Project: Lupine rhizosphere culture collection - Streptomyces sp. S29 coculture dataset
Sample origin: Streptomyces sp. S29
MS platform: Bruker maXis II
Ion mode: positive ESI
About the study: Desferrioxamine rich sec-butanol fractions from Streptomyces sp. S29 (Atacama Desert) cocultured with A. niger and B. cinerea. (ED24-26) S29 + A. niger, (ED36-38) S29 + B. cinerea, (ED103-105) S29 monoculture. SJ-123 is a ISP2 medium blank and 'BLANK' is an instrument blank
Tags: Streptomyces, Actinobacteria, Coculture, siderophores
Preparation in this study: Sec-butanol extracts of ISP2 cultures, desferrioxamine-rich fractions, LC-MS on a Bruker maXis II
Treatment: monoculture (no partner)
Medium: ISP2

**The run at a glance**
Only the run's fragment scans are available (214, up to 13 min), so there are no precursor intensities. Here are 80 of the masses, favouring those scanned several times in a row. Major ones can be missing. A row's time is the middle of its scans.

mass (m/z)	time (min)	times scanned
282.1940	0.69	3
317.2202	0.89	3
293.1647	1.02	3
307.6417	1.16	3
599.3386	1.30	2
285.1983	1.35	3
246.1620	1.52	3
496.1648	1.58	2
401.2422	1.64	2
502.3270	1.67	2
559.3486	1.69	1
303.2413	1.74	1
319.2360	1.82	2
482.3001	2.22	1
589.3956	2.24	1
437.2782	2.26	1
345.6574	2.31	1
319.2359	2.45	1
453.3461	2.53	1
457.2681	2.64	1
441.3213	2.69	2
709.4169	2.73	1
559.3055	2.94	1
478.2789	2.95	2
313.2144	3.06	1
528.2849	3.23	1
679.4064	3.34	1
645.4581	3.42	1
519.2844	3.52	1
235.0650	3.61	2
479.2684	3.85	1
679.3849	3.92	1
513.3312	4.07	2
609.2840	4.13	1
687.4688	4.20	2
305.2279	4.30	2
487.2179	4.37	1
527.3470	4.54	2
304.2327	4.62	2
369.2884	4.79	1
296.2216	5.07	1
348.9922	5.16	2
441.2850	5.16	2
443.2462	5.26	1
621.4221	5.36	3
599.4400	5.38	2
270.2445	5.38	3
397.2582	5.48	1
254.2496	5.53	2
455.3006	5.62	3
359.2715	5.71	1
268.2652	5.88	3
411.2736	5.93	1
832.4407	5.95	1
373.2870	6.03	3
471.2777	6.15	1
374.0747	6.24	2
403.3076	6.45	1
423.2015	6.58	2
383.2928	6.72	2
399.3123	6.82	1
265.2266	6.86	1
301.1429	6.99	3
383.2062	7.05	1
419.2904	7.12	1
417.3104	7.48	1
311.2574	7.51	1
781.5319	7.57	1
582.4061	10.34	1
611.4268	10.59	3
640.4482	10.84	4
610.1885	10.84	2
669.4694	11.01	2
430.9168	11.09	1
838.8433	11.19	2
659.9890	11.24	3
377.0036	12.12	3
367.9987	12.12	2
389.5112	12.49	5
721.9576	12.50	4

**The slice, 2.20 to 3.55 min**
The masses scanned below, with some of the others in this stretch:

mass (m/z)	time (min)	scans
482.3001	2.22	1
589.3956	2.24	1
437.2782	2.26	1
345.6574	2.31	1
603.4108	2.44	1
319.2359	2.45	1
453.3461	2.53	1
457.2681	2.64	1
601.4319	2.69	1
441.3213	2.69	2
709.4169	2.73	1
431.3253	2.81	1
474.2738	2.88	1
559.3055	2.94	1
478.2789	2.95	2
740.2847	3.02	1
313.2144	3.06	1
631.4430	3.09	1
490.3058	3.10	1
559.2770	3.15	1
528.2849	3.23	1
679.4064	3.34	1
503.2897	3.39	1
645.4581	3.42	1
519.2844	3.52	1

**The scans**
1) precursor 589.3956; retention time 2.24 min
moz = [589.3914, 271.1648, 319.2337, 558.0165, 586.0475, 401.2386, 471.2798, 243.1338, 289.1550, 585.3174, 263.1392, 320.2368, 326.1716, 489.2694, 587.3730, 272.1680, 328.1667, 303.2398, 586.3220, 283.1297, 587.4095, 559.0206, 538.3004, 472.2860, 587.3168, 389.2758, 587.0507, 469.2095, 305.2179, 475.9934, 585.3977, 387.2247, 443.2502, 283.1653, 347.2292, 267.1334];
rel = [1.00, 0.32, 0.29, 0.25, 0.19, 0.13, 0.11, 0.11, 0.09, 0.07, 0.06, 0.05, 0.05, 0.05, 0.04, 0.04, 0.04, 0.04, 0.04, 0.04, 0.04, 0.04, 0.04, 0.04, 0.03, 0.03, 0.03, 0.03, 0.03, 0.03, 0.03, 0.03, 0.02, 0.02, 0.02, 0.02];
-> [M+H]+ of C27H52N6O8; probably C3 acyl DFO-B, CCCC(=O)N(O)CCCCCNC(=O)CCC(=O)N(O)CCCCCNC(=O)CCC(=O)N(O)CCCCCN or a near isomer. (p = 0.75). Class: Fatty Acyls.
Peaks:
- 243.1338: C11H19N2O4+
- 263.1392: C14H19N2O3+
- 267.1334: C13H19N2O4+
- 271.1648: C13H23N2O4+
- 289.1550: C16H21N2O3+
- 303.2398: C14H31N4O3+
- 305.2179: C13H29N4O4+
- 319.2337: C14H31N4O4+
- 326.1716: C15H24N3O5+
- 347.2292: C15H31N4O5+
- 387.2247: C17H31N4O6+
- 389.2758: C18H37N4O5+
- 401.2386: C18H33N4O6+
- 443.2502: C20H35N4O7+
- 471.2798: C22H39N4O7+
- 589.3914: C27H53N6O8+ (precursor)

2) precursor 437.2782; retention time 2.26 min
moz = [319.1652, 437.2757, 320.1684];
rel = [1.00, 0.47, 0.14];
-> [M+H]+ of C22H36N4O5; a weak lead is legonoxamine D, NCCCCCN(O)C(=O)CCC(=O)NCCCCCN(O)C(=O)Cc1ccccc1 or something close to it. (p = 0.54). Class: Benzene and substituted derivatives.
Peaks:
- 319.1652: C17H23N2O4+
- 437.2757: C22H37N4O5+ (precursor)
Structure candidates for C22H36N4O5 [M+H]+, most likely first:
- 0.14 legonoxamine D, NCCCCCN(O)C(=O)CCC(=O)NCCCCCN(O)C(=O)Cc1ccccc1
- 0.86 none of these

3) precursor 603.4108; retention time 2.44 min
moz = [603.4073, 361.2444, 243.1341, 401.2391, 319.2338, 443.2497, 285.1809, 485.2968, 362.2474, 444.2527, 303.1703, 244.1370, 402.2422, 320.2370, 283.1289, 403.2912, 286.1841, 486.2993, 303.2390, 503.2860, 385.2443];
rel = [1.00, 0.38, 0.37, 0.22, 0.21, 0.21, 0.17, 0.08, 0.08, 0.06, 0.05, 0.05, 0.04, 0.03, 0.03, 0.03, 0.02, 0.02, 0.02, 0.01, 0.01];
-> C28H55N6O8+; most likely C28H54N6O8 as [M+H]+. No structure assigned. (p = 0.82). Class: Fatty Acyls.
Peaks:
- 303.1703: C17H23N2O3+
- 303.2390: C14H31N4O3+
- 319.2338: C14H31N4O4+
- 361.2444: C16H33N4O5+
- 401.2391: C18H33N4O6+
- 403.2912: C19H39N4O5+
- 443.2497: C20H35N4O7+
- 485.2968: C23H41N4O7+
- 603.4073: C28H55N6O8+ (precursor)
Structure candidates, most likely first:
- 0.06 tenacibactin D, CC(C)CC(=O)N(O)CCCCCNC(=O)CCC(=O)N(O)CCCCCNC(=O)CCC(=O)N(O)CCCCCN as [M+H]+
- 0.05 CC(=O)N(O)CCCCCNC(=O)CCC(=O)N(O)CCCCCNC(=O)CCC(=O)N(O)CCCCCNC(C)C as [M+H]+
- 0.04 CCCNCCCCCN(O)C(=O)CCC(=O)NCCCCCN(O)C(=O)CCC(=O)NCCCCCN(O)C(C)=O as [M+H]+
- 0.04 CC(=O)N(O)CCCCCNC(=O)CCC(=O)N(O)CCCCCNC(=O)CCC(=O)N(O)CCCCC[N+](C)(C)C as [M]+
- 0.81 none of these

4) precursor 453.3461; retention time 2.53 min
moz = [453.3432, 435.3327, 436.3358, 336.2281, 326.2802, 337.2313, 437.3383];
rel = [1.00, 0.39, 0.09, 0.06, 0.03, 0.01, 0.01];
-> Tentatively O=C1CCCCC(=O)NCCCCCCNC(=O)CCCCC(=O)NCCCCCCN1 (C24H44N4O4, [M+H]+). (p = 0.64). Class: Lactams.
Peaks:
- 326.2802: C18H36N3O2+
- 336.2281: C18H30N3O3+
- 435.3327: C24H43N4O3+
- 453.3432: C24H45N4O4+ (precursor)
Structure candidates for C24H44N4O4 [M+H]+, most likely first:
- 0.64 O=C1CCCCC(=O)NCCCCCCNC(=O)CCCCC(=O)NCCCCCCN1
- 0.08 O=C1CCCCCNC(=O)CCCCCNC(=O)CCCCCNC(=O)CCCCCN1
- 0.28 none of these

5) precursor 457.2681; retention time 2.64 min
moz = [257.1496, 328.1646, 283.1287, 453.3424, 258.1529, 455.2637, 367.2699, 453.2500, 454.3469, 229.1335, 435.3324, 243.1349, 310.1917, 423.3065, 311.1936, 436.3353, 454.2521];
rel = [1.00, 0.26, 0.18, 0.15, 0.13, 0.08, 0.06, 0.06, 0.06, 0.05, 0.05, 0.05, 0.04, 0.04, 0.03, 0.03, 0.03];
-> C21H37N4O7+; most likely C21H36N4O7 as [M+H]+. No structure assigned. (p = 0.73).
Peaks:
- 229.1335: C14H17N2O+
- 243.1349: C11H19N2O4+
- 257.1496: C12H21N2O4+
- 283.1287: C13H19N2O5+
- 310.1917: C19H24N3O+
- 328.1646: C18H22N3O3+
- 367.2699: C19H35N4O3+
Structure candidates for C21H36N4O7 [M+H]+, most likely first:
- 0.13 O=C1CCC(=O)NCCCCCCN(O)C(=O)CCC(=O)NCCCCCN(O)C(=O)C1
- 0.11 O=C1CCC(=O)NCCCCCN(O)C(=O)CCC(=O)NCCCCCN(O)C(=O)CC1 (in silico)
- 0.76 none of these

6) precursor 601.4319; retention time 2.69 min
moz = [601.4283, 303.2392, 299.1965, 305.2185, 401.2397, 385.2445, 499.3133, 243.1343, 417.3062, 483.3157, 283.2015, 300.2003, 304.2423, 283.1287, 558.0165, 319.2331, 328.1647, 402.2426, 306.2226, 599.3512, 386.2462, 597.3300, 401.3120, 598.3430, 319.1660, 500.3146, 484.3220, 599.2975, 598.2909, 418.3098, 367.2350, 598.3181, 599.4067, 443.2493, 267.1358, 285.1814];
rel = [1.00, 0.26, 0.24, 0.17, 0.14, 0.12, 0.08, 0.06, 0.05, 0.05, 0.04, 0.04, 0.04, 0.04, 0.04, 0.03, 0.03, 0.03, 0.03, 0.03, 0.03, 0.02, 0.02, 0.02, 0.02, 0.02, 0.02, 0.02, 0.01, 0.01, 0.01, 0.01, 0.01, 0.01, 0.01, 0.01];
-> No confident match or formula.

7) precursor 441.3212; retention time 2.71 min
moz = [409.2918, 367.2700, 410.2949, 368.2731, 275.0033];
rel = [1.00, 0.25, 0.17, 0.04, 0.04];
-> Mass differences fit CH4O to 409.2918.

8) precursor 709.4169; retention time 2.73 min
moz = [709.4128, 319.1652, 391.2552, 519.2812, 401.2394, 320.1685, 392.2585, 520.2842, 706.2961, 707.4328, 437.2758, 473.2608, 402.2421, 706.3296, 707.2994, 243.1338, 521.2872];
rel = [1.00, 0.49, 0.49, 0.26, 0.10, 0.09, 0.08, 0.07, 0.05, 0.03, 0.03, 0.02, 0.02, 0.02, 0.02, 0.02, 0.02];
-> Level 3: related to the [M+H]+ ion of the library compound, CC(=O)NCCCCCN(O)C(=O)CCC(=O)NCCCCCN(O)C(=O)CCC(=O)NCCCCCN(O)C(=O)Cc1ccccc1, with +CH2O (+30.0106 Da). So [M+H]+ of C34H56N6O10.
Peaks:
- 243.1338: C11H19N2O4+
- 391.2552: C17H35N4O6+
- 473.2608: C21H37N4O8+
- 519.2812: C26H39N4O7+
- 709.4128: C34H57N6O10+ (precursor)

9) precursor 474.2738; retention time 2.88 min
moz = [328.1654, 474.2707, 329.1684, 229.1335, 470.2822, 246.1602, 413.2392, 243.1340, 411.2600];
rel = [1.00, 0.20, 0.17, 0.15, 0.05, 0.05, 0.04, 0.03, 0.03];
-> Best ion formula, uncertain: C24H36N5O5+. (p = 0.83).
Peaks:
- 229.1335: C14H17N2O+
- 246.1602: C14H20N3O+
- 328.1654: C18H22N3O3+
- 474.2707: C24H36N5O5+ (precursor)

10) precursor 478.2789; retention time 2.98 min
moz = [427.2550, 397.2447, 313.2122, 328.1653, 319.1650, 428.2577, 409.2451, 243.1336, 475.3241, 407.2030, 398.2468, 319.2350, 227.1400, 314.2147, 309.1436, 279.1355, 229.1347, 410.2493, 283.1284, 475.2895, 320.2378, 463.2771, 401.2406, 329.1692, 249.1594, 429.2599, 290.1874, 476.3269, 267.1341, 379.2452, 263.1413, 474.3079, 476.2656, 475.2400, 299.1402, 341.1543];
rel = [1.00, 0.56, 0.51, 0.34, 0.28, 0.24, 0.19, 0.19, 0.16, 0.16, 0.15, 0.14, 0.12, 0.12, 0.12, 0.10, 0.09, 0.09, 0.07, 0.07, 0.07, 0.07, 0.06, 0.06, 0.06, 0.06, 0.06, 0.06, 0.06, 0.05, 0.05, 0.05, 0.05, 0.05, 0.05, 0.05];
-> Ranked ion formulas (unconfirmed): C22H44N3O4S2+, score 0.13.

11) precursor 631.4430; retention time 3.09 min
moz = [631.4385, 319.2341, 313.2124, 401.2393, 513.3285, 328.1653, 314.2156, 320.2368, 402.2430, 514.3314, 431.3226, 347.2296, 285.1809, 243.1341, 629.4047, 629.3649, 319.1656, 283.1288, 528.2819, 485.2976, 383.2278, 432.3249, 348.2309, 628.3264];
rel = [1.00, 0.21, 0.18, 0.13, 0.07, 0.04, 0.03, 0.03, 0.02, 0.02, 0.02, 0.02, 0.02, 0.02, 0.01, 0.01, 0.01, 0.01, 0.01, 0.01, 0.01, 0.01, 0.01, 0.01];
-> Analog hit: C3 acyl DFO-B | CCCC(=O)N(O)CCCCCNC(=O)CCC(=O)N(O)CCCCCNC(=O)CCC(=O)N(O)CCCCCN | [M+H]+ | delta +42.0470 | +C3H6. Formula C30H58N6O8, [M+H]+. The formula is firmer than the structure.
Peaks:
- 319.2341: C14H31N4O4+
- 401.2393: C18H33N4O6+
- 431.3226: C21H43N4O5+
- 513.3285: C25H45N4O7+
- 631.4385: C30H59N6O8+ (precursor)

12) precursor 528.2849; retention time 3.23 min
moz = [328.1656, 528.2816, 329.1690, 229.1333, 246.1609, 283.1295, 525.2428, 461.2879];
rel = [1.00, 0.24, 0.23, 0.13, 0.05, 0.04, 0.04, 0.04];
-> Best ion formula, uncertain: C27H38N5O6+. (p = 0.61).
Peaks:
- 229.1333: C14H17N2O+
- 246.1609: C14H20N3O+
- 283.1295: C13H19N2O5+
- 328.1656: C18H22N3O3+
- 528.2816: C27H38N5O6+ (precursor)

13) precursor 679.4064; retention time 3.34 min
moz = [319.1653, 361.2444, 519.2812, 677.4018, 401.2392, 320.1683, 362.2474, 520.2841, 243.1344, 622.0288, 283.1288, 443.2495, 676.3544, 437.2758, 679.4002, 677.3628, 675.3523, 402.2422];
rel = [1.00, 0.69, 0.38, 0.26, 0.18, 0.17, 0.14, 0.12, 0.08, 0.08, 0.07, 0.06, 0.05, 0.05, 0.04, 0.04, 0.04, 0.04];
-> C33H55N6O9+; most likely C33H54N6O9 as [M+H]+. No structure assigned. (p = 0.88). Class: Benzene and substituted derivatives.
Peaks:
- 361.2444: C16H33N4O5+
- 401.2392: C18H33N4O6+
- 443.2495: C20H35N4O7+
- 519.2812: C26H39N4O7+
- 679.4002: C33H55N6O9+ (precursor)
Structure candidates for C33H54N6O9 [M+H]+, most likely first:
- 0.19 CC(=O)N(O)CCCCCNC(=O)CCC(=O)N(O)CCCCCNC(=O)CCC(=O)N(O)CCCCCNC(=O)Cc1ccccc1
- 0.81 none of these

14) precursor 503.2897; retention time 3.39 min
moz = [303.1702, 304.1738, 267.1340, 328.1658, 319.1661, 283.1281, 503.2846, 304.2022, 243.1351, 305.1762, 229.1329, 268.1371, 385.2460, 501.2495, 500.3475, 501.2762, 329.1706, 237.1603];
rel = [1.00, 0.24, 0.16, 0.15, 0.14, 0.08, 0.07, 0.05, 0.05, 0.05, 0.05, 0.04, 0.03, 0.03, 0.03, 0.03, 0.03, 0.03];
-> Best ion formula, uncertain: C26H39N4O6+. (p = 0.78).
Peaks:
- 229.1329: C14H17N2O+
- 243.1351: C11H19N2O4+
- 267.1340: C13H19N2O4+
- 283.1281: C13H19N2O5+
- 303.1702: C17H23N2O3+
- 304.2022: C17H26N3O2+
- 319.1661: C17H23N2O4+
- 328.1658: C18H22N3O3+
- 503.2846: C26H39N4O6+ (precursor)

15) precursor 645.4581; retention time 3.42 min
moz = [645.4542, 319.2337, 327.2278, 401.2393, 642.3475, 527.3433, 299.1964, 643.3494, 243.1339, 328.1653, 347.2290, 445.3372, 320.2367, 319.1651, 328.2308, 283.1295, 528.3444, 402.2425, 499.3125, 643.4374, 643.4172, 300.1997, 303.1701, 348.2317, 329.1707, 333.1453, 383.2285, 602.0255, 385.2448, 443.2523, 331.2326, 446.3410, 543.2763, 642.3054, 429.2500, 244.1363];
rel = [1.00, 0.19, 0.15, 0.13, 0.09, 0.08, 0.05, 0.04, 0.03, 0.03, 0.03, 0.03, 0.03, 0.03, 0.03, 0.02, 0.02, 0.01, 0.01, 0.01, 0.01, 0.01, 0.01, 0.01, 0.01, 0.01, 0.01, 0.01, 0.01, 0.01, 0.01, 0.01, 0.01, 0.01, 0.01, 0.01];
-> Best ion formula, uncertain: C31H61N6O8+. (p = 0.58).
Peaks:
- 243.1339: C11H19N2O4+
- 303.1701: C17H23N2O3+
- 319.2337: C14H31N4O4+
- 328.1653: C18H22N3O3+
- 347.2290: C15H31N4O5+
- 383.2285: C18H31N4O5+
- 385.2448: C18H33N4O5+
- 401.2393: C18H33N4O6+
- 445.3372: C22H45N4O5+
- 499.3125: C24H43N4O7+
- 527.3433: C26H47N4O7+
- 645.4542: C31H61N6O8+ (precursor)
Structure candidates for C31H60N6O8 [M+H]+, most likely first:
- 0.15 CC(=O)N(O)CCCCCNC(=O)CCCCCC(=O)N(O)CCCCCNC(=O)CCCCCC(=O)N(O)CCCCCN
- 0.85 none of these

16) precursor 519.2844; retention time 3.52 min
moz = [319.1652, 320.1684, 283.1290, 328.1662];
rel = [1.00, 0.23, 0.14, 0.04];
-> Best ion formula, uncertain: C26H39N4O7+. (p = 0.66).
Peaks:
- 283.1290: C13H19N2O5+
- 319.1652: C17H23N2O4+

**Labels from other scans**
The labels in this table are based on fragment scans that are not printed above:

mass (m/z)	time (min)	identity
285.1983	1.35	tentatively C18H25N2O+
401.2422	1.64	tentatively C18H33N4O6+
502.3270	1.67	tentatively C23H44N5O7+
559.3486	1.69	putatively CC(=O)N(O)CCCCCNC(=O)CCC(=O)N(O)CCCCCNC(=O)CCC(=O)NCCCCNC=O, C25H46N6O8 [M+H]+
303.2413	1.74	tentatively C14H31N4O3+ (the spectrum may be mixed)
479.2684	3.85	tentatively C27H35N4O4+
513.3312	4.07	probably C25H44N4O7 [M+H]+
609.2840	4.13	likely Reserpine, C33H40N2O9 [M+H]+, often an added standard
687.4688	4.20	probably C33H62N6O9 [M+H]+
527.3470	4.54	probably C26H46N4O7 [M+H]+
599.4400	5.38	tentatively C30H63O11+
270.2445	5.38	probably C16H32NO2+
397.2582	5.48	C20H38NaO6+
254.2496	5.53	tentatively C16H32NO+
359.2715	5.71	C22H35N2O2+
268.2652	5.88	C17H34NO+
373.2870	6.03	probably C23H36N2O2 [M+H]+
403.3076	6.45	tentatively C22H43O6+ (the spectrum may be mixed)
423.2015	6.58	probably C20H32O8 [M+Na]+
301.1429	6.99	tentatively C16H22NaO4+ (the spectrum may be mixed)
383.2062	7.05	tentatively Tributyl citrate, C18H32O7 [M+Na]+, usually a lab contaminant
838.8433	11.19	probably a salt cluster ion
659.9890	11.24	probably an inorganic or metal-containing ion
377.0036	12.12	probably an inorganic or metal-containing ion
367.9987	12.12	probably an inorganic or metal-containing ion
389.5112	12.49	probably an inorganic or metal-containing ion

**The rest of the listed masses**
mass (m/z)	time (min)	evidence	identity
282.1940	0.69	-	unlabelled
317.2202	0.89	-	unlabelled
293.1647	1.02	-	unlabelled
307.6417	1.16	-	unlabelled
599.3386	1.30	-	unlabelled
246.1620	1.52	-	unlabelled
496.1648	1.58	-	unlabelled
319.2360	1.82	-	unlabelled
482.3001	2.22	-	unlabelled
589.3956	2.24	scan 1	likely C3 acyl DFO-B or an isomer, C27H52N6O8 [M+H]+
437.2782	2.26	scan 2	tentatively legonoxamine D or an isomer, C22H36N4O5 [M+H]+
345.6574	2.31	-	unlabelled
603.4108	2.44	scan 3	probably C28H54N6O8 [M+H]+
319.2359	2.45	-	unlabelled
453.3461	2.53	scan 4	tentatively O=C1CCCCC(=O)NCCCCCCNC(=O)CCCCC(=O)NCCCCCCN1, C24H44N4O4 [M+H]+, usually a lab contaminant
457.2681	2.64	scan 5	probably C21H36N4O7 [M+H]+
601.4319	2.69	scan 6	unlabelled
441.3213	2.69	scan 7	unlabelled
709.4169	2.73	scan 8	probably C34H56N6O10 [M+H]+
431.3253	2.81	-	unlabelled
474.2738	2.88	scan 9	tentatively C24H36N5O5+
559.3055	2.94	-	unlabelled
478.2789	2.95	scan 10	unlabelled
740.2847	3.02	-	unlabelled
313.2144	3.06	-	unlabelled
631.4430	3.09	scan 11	probably C30H58N6O8 [M+H]+
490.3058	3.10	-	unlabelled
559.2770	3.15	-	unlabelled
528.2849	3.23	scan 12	tentatively C27H38N5O6+
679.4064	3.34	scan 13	probably C33H54N6O9 [M+H]+
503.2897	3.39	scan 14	tentatively C26H39N4O6+
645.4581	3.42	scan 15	tentatively C31H61N6O8+
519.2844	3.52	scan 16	tentatively C26H39N4O7+
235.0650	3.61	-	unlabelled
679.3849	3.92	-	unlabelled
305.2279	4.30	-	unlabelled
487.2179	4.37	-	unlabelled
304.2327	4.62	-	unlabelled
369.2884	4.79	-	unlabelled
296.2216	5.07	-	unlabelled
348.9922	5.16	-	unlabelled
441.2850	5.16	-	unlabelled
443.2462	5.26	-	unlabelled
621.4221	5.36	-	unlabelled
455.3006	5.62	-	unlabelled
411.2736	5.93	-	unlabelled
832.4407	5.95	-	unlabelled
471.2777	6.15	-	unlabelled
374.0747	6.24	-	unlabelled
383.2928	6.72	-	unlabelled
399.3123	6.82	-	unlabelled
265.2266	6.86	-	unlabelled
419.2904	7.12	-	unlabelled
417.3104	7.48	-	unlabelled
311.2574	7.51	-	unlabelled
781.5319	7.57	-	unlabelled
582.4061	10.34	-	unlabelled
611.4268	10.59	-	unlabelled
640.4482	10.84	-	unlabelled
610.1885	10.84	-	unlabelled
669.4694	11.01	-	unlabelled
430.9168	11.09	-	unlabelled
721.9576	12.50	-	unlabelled